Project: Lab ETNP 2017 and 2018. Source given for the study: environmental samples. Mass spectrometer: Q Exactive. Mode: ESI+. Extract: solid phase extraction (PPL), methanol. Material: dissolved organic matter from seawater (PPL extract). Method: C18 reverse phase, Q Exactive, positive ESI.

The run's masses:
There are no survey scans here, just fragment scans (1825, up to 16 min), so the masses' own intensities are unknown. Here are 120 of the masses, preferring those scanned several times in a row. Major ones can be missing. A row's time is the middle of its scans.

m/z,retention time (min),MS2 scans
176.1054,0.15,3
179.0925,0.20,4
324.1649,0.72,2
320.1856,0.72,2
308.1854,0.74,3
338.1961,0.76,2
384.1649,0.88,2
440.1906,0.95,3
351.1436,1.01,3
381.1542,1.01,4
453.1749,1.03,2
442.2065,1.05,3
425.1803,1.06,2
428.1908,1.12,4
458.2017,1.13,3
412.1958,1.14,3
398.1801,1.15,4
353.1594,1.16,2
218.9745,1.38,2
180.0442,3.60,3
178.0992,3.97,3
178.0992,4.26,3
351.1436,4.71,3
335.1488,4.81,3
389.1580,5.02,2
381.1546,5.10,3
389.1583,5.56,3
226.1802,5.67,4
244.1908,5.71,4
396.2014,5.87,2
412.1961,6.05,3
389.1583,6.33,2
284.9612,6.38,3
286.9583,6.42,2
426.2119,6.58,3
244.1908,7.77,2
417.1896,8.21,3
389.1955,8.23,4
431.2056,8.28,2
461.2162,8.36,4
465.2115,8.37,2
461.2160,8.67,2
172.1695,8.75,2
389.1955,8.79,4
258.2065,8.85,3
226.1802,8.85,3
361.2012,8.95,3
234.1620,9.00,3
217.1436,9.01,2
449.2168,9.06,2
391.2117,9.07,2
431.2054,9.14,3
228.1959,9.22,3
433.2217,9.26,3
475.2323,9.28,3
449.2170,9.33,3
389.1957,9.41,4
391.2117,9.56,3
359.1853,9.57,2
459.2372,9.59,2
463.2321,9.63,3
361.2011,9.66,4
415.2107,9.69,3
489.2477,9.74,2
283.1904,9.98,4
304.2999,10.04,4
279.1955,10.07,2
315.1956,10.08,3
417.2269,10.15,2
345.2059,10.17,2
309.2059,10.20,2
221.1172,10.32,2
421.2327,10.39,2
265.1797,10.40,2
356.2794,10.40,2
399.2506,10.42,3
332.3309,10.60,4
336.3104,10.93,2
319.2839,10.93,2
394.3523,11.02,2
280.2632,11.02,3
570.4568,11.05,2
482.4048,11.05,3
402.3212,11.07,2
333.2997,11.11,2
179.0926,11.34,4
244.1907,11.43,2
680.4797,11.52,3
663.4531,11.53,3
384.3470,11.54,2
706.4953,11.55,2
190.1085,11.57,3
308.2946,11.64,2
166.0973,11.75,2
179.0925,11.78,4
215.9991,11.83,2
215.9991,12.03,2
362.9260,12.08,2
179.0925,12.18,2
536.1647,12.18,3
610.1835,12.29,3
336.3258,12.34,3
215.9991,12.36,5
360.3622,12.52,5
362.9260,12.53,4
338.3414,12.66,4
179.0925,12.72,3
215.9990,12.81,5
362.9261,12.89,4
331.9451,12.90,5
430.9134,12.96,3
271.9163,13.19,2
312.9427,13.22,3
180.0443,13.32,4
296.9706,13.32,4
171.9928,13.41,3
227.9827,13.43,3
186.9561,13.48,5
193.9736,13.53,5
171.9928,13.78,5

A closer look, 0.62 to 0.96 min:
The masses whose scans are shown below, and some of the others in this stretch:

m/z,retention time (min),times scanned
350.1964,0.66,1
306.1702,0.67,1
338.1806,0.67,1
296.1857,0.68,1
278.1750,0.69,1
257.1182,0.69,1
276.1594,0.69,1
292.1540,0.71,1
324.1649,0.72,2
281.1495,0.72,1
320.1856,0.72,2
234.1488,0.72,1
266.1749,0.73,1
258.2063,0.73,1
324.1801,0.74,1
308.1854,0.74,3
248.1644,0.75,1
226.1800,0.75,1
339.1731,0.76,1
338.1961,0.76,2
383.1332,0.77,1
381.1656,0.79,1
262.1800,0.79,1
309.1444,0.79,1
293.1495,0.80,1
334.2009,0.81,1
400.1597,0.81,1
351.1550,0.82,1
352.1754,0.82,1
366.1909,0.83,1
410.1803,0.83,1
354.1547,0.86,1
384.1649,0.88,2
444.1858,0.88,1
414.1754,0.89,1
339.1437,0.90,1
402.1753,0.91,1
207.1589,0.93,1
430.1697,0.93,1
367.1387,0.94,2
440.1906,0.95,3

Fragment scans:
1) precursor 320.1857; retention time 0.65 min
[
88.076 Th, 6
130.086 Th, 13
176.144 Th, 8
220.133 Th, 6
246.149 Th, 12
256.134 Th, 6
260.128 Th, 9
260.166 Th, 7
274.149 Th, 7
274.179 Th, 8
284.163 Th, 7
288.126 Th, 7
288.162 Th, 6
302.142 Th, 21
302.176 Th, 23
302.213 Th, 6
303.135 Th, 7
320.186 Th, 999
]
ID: Composition C18H26NO4+; not identified further.
Ranked candidates for C18H25NO4 [M+H]+: CC1=CC(C2CCC3N2CCCCC32CC(C)C(=O)O2)OC1=O (0.17); CC1=CC2(CCCCN3C(C4CC(C)C(=O)O4)CCC32)OC1=O (0.10); CCC12c3c4ccc(OC)c3OC1C(O)CCC2(O)C(NC)C4 (0.03); something else (0.70)

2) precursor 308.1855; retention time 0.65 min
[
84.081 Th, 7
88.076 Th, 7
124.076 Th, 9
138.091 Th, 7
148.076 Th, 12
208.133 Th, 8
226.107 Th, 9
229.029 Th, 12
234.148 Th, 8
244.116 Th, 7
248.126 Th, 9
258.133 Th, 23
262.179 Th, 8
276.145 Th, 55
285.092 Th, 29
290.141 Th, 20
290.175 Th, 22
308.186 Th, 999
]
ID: Mass differences fit H2O to 290.175, CH2O2 to 262.179. Ion formula probably C17H26NO4+.

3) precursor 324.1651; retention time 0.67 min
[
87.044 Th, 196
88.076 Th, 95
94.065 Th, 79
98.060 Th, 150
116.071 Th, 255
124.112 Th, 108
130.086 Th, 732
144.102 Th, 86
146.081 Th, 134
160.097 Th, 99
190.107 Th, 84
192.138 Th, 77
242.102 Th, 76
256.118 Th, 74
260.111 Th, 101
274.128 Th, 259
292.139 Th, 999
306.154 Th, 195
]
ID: Composition C13H26NO8+; not identified further. Class: Organooxygen compounds.

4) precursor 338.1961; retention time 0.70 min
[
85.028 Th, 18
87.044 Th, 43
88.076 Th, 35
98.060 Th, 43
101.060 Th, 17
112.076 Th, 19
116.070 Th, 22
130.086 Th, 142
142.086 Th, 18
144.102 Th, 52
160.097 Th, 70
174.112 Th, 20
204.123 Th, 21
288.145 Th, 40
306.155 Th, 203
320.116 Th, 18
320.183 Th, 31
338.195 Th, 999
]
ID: Ion formula probably C18H28NO5+.
Ranked candidates for C18H27NO5 [M+H]+: Propanidid, CCCOC(=O)Cc1ccc(OCC(=O)N(CC)CC)c(OC)c1 (0.24); COc1cc(CCC(=O)NCC2COCC(OC)C2O)ccc1C (0.03); something else (0.73)

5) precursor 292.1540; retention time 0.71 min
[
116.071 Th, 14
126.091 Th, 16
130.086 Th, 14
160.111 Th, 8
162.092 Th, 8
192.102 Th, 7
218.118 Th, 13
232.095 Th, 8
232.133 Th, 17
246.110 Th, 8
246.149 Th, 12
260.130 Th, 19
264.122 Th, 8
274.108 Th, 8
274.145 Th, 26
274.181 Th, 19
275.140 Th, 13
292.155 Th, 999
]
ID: Composition C16H22NO4+; not identified further.
Ranked candidates for C16H21NO4 [M+H]+: 4-cyano-4-(3,4-dimethoxyphenyl)-5-methylhexanoic acid, COc1ccc(C(C#N)(CCC(=O)O)C(C)C)cc1OC (0.15); something else (0.85)

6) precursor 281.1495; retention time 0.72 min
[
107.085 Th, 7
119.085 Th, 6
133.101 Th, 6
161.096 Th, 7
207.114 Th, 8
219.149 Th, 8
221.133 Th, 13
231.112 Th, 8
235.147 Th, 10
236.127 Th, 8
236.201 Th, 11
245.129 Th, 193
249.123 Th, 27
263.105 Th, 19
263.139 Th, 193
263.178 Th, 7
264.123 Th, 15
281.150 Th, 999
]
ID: Composition C14H21N2O4+; not identified further.
Ranked candidates for C14H20N2O4 [M+H]+: NCCCC(NC(Cc1ccccc1)C(=O)O)C(=O)O (0.16); 2,5-bis(propylamino)terephthalic acid, CCCNc1cc(C(=O)O)c(NCCC)cc1C(=O)O (0.09); something else (0.75)

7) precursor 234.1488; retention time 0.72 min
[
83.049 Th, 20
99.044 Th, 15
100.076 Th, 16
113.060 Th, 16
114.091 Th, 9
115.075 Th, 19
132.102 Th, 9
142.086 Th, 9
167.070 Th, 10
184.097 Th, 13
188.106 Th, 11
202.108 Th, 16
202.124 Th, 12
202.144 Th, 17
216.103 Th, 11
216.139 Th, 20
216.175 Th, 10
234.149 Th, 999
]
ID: Composition C14H20NO2+; not identified further.

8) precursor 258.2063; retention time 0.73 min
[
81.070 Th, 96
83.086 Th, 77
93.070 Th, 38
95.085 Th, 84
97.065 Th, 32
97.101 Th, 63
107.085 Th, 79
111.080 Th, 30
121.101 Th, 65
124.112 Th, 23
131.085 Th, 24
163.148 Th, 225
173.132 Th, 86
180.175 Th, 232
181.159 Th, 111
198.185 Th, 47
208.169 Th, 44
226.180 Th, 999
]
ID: Ion C14H28NO3+, likely [M+H]+ of C14H27NO3; structure open. Class: Fatty Acyls.
Ranked candidates for C14H27NO3 [M+H]+: COC(=O)CCCCCCCCCCCC(N)=O (in silico) (0.09); 14-amino-14-oxotetradecanoic acid, NC(=O)CCCCCCCCCCCCC(=O)O (in silico) (0.03); something else (0.88)

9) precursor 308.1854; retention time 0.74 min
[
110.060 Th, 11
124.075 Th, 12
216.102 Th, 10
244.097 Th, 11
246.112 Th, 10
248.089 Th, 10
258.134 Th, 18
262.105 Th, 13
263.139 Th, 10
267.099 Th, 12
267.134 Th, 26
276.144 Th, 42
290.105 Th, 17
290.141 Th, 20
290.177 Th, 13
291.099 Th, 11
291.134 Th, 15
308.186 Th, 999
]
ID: Ion formula probably C17H26NO4+.

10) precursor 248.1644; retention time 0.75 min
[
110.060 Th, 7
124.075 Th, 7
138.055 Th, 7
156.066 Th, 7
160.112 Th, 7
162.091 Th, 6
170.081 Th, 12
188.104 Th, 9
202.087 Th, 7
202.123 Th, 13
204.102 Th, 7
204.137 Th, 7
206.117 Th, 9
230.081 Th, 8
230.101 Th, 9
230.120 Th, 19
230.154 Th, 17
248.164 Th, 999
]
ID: Mass differences fit H2O to 230.154, C3H6 to 206.117, C2H6O to 202.123. Ion formula probably C15H22NO2+.

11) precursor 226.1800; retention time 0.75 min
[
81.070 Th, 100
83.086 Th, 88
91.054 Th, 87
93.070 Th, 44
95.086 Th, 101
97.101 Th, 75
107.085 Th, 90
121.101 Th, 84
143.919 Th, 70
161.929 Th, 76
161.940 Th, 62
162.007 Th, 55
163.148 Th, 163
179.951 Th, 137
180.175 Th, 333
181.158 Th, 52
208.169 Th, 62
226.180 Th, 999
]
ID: Composition C13H24NO2+; not identified further.

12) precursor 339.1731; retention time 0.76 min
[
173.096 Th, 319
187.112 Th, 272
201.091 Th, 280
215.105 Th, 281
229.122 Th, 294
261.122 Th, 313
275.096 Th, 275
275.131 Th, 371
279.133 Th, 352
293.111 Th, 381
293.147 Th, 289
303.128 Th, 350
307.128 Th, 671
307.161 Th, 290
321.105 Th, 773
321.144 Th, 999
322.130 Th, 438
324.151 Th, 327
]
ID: Unassigned.

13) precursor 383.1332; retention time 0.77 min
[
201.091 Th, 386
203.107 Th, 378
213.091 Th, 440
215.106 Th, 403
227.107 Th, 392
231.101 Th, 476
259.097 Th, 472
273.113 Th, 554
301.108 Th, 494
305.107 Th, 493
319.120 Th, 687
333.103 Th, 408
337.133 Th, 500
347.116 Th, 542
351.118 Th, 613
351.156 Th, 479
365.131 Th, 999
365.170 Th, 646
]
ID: Composition C18H23O9+; not identified further. This ion alone may not settle the call.

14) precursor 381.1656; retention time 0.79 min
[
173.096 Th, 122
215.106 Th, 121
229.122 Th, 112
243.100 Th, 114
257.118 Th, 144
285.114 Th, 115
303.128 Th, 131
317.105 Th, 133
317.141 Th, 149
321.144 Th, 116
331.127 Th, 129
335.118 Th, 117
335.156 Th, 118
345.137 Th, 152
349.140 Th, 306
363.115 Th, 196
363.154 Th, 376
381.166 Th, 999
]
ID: Mass differences fit CH4O to 349.140, C2H4O2 to 321.144. Ion formula probably C18H25N2O7+. The call may need more than this one scan.

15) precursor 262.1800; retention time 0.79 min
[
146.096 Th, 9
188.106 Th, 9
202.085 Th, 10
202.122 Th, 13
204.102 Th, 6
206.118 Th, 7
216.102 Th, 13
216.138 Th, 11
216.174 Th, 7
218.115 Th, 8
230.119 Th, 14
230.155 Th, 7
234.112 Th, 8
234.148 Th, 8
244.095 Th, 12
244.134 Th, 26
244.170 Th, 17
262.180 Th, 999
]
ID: Mass differences fit H2O to 244.170, C2H4 to 234.148, CH2O2 to 216.174, C2H6O to 216.138. Composition C16H24NO2+; not identified further.

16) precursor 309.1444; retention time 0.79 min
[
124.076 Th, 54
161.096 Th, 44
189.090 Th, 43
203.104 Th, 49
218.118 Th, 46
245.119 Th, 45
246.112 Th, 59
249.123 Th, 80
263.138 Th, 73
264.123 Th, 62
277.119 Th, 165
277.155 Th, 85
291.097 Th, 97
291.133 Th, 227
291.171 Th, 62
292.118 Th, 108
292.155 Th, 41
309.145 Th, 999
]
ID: Composition C15H21N2O5+; not identified further.

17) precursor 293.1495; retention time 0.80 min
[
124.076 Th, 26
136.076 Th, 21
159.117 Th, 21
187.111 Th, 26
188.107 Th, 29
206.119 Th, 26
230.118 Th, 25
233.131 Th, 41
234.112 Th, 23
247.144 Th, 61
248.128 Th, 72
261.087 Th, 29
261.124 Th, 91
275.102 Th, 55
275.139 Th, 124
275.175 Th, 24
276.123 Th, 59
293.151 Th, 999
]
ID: Composition C15H21N2O4+; not identified further.

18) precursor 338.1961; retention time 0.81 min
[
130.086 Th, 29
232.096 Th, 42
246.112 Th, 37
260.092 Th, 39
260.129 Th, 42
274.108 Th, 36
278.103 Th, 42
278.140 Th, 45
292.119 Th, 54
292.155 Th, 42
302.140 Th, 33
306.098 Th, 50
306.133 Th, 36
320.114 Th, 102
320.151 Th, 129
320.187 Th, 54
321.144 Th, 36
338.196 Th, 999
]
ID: Mass differences fit H2O to 320.187, C2H6O to 292.155. Ion formula probably C18H28NO5+. This ion alone may not settle the call.

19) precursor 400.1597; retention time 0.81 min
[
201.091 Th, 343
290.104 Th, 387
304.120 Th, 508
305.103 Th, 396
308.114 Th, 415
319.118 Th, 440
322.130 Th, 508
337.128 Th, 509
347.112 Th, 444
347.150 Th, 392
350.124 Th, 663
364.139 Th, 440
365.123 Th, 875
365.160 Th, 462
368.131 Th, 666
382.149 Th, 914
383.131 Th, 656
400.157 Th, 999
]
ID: Composition C18H26NO9+; not identified further.

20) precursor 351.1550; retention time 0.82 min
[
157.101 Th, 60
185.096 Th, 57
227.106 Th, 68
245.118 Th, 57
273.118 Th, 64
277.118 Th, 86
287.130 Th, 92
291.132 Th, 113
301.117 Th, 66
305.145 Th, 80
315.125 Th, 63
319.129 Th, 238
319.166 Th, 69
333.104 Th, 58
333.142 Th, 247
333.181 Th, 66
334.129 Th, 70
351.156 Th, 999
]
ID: Mass differences fit NH3 to 334.129, CH4O to 319.129. Ion formula probably C17H23N2O6+.

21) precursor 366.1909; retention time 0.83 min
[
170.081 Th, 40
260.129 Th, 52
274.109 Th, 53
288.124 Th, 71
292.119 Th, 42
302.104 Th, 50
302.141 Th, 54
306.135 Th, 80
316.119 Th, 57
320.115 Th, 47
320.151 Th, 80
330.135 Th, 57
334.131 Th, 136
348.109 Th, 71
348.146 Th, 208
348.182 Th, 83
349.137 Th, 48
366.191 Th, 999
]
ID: Unassigned.

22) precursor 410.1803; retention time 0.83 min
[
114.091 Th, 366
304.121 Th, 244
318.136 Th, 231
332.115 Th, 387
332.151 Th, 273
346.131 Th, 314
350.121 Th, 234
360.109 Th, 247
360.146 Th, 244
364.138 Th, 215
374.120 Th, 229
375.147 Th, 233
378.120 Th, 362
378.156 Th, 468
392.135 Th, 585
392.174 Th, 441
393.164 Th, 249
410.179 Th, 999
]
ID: Mass differences fit C2H6O to 364.138. Composition C20H28NO8+; not identified further. A better scan would help confirm this.

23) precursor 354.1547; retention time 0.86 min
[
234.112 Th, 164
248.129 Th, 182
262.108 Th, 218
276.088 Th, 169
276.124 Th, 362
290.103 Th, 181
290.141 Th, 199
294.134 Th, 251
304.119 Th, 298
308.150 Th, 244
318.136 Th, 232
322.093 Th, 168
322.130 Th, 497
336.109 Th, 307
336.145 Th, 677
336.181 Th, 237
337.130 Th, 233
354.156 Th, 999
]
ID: Composition C17H24NO7+; not identified further.

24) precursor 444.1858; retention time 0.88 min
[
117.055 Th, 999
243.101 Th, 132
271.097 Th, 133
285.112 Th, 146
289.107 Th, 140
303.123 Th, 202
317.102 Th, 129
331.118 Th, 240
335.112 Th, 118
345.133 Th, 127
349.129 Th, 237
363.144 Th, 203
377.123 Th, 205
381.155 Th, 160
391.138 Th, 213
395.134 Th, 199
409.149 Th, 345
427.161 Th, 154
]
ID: Ion C20H30NO10+, likely [M+NH4]+ of C20H26O10; structure open.

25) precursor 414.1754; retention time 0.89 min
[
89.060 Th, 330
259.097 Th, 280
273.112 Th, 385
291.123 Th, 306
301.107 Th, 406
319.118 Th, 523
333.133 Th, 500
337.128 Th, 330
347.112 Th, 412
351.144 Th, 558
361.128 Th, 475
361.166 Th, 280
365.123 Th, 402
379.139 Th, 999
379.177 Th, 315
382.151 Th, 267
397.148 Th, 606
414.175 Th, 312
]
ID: Composition C19H28NO9+; not identified further.

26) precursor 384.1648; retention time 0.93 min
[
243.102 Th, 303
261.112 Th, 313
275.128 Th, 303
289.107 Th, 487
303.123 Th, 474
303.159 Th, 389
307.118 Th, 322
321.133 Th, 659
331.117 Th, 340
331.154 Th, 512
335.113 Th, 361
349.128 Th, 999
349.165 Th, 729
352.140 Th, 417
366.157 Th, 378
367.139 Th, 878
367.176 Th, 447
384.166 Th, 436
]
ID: Composition C18H26NO8+; not identified further.

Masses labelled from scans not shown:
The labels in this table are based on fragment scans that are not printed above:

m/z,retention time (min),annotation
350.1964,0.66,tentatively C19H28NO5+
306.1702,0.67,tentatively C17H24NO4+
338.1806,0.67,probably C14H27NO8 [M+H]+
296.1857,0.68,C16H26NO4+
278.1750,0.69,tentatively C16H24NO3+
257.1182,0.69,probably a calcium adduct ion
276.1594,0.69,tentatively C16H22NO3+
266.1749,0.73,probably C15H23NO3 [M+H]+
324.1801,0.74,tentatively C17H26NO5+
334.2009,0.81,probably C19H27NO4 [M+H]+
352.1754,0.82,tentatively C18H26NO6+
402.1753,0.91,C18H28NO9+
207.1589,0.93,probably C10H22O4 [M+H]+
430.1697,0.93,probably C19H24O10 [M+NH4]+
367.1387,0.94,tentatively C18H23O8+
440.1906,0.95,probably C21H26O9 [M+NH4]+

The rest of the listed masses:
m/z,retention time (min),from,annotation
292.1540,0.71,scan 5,C16H22NO4+
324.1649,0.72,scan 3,C13H26NO8+
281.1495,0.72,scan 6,C14H21N2O4+
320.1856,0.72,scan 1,C18H26NO4+
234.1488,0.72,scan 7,C14H20NO2+
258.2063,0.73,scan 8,probably C14H27NO3 [M+H]+
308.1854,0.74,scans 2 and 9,tentatively C17H26NO4+
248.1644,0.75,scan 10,tentatively C15H22NO2+
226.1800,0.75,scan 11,C13H24NO2+
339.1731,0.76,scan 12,not assigned
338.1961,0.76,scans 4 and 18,tentatively C18H28NO5+
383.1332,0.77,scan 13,probably C18H23O9+
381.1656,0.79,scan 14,tentatively C18H25N2O7+
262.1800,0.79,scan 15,C16H24NO2+
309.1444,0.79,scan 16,C15H21N2O5+
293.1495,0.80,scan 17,C15H21N2O4+
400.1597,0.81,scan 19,C18H26NO9+
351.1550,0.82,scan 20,tentatively C17H23N2O6+
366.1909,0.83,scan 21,not assigned
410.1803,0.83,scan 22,probably C20H28NO8+
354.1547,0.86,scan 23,C17H24NO7+
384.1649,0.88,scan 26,C18H26NO8+
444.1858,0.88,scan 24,probably C20H26O10 [M+NH4]+
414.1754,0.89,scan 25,C19H28NO9+
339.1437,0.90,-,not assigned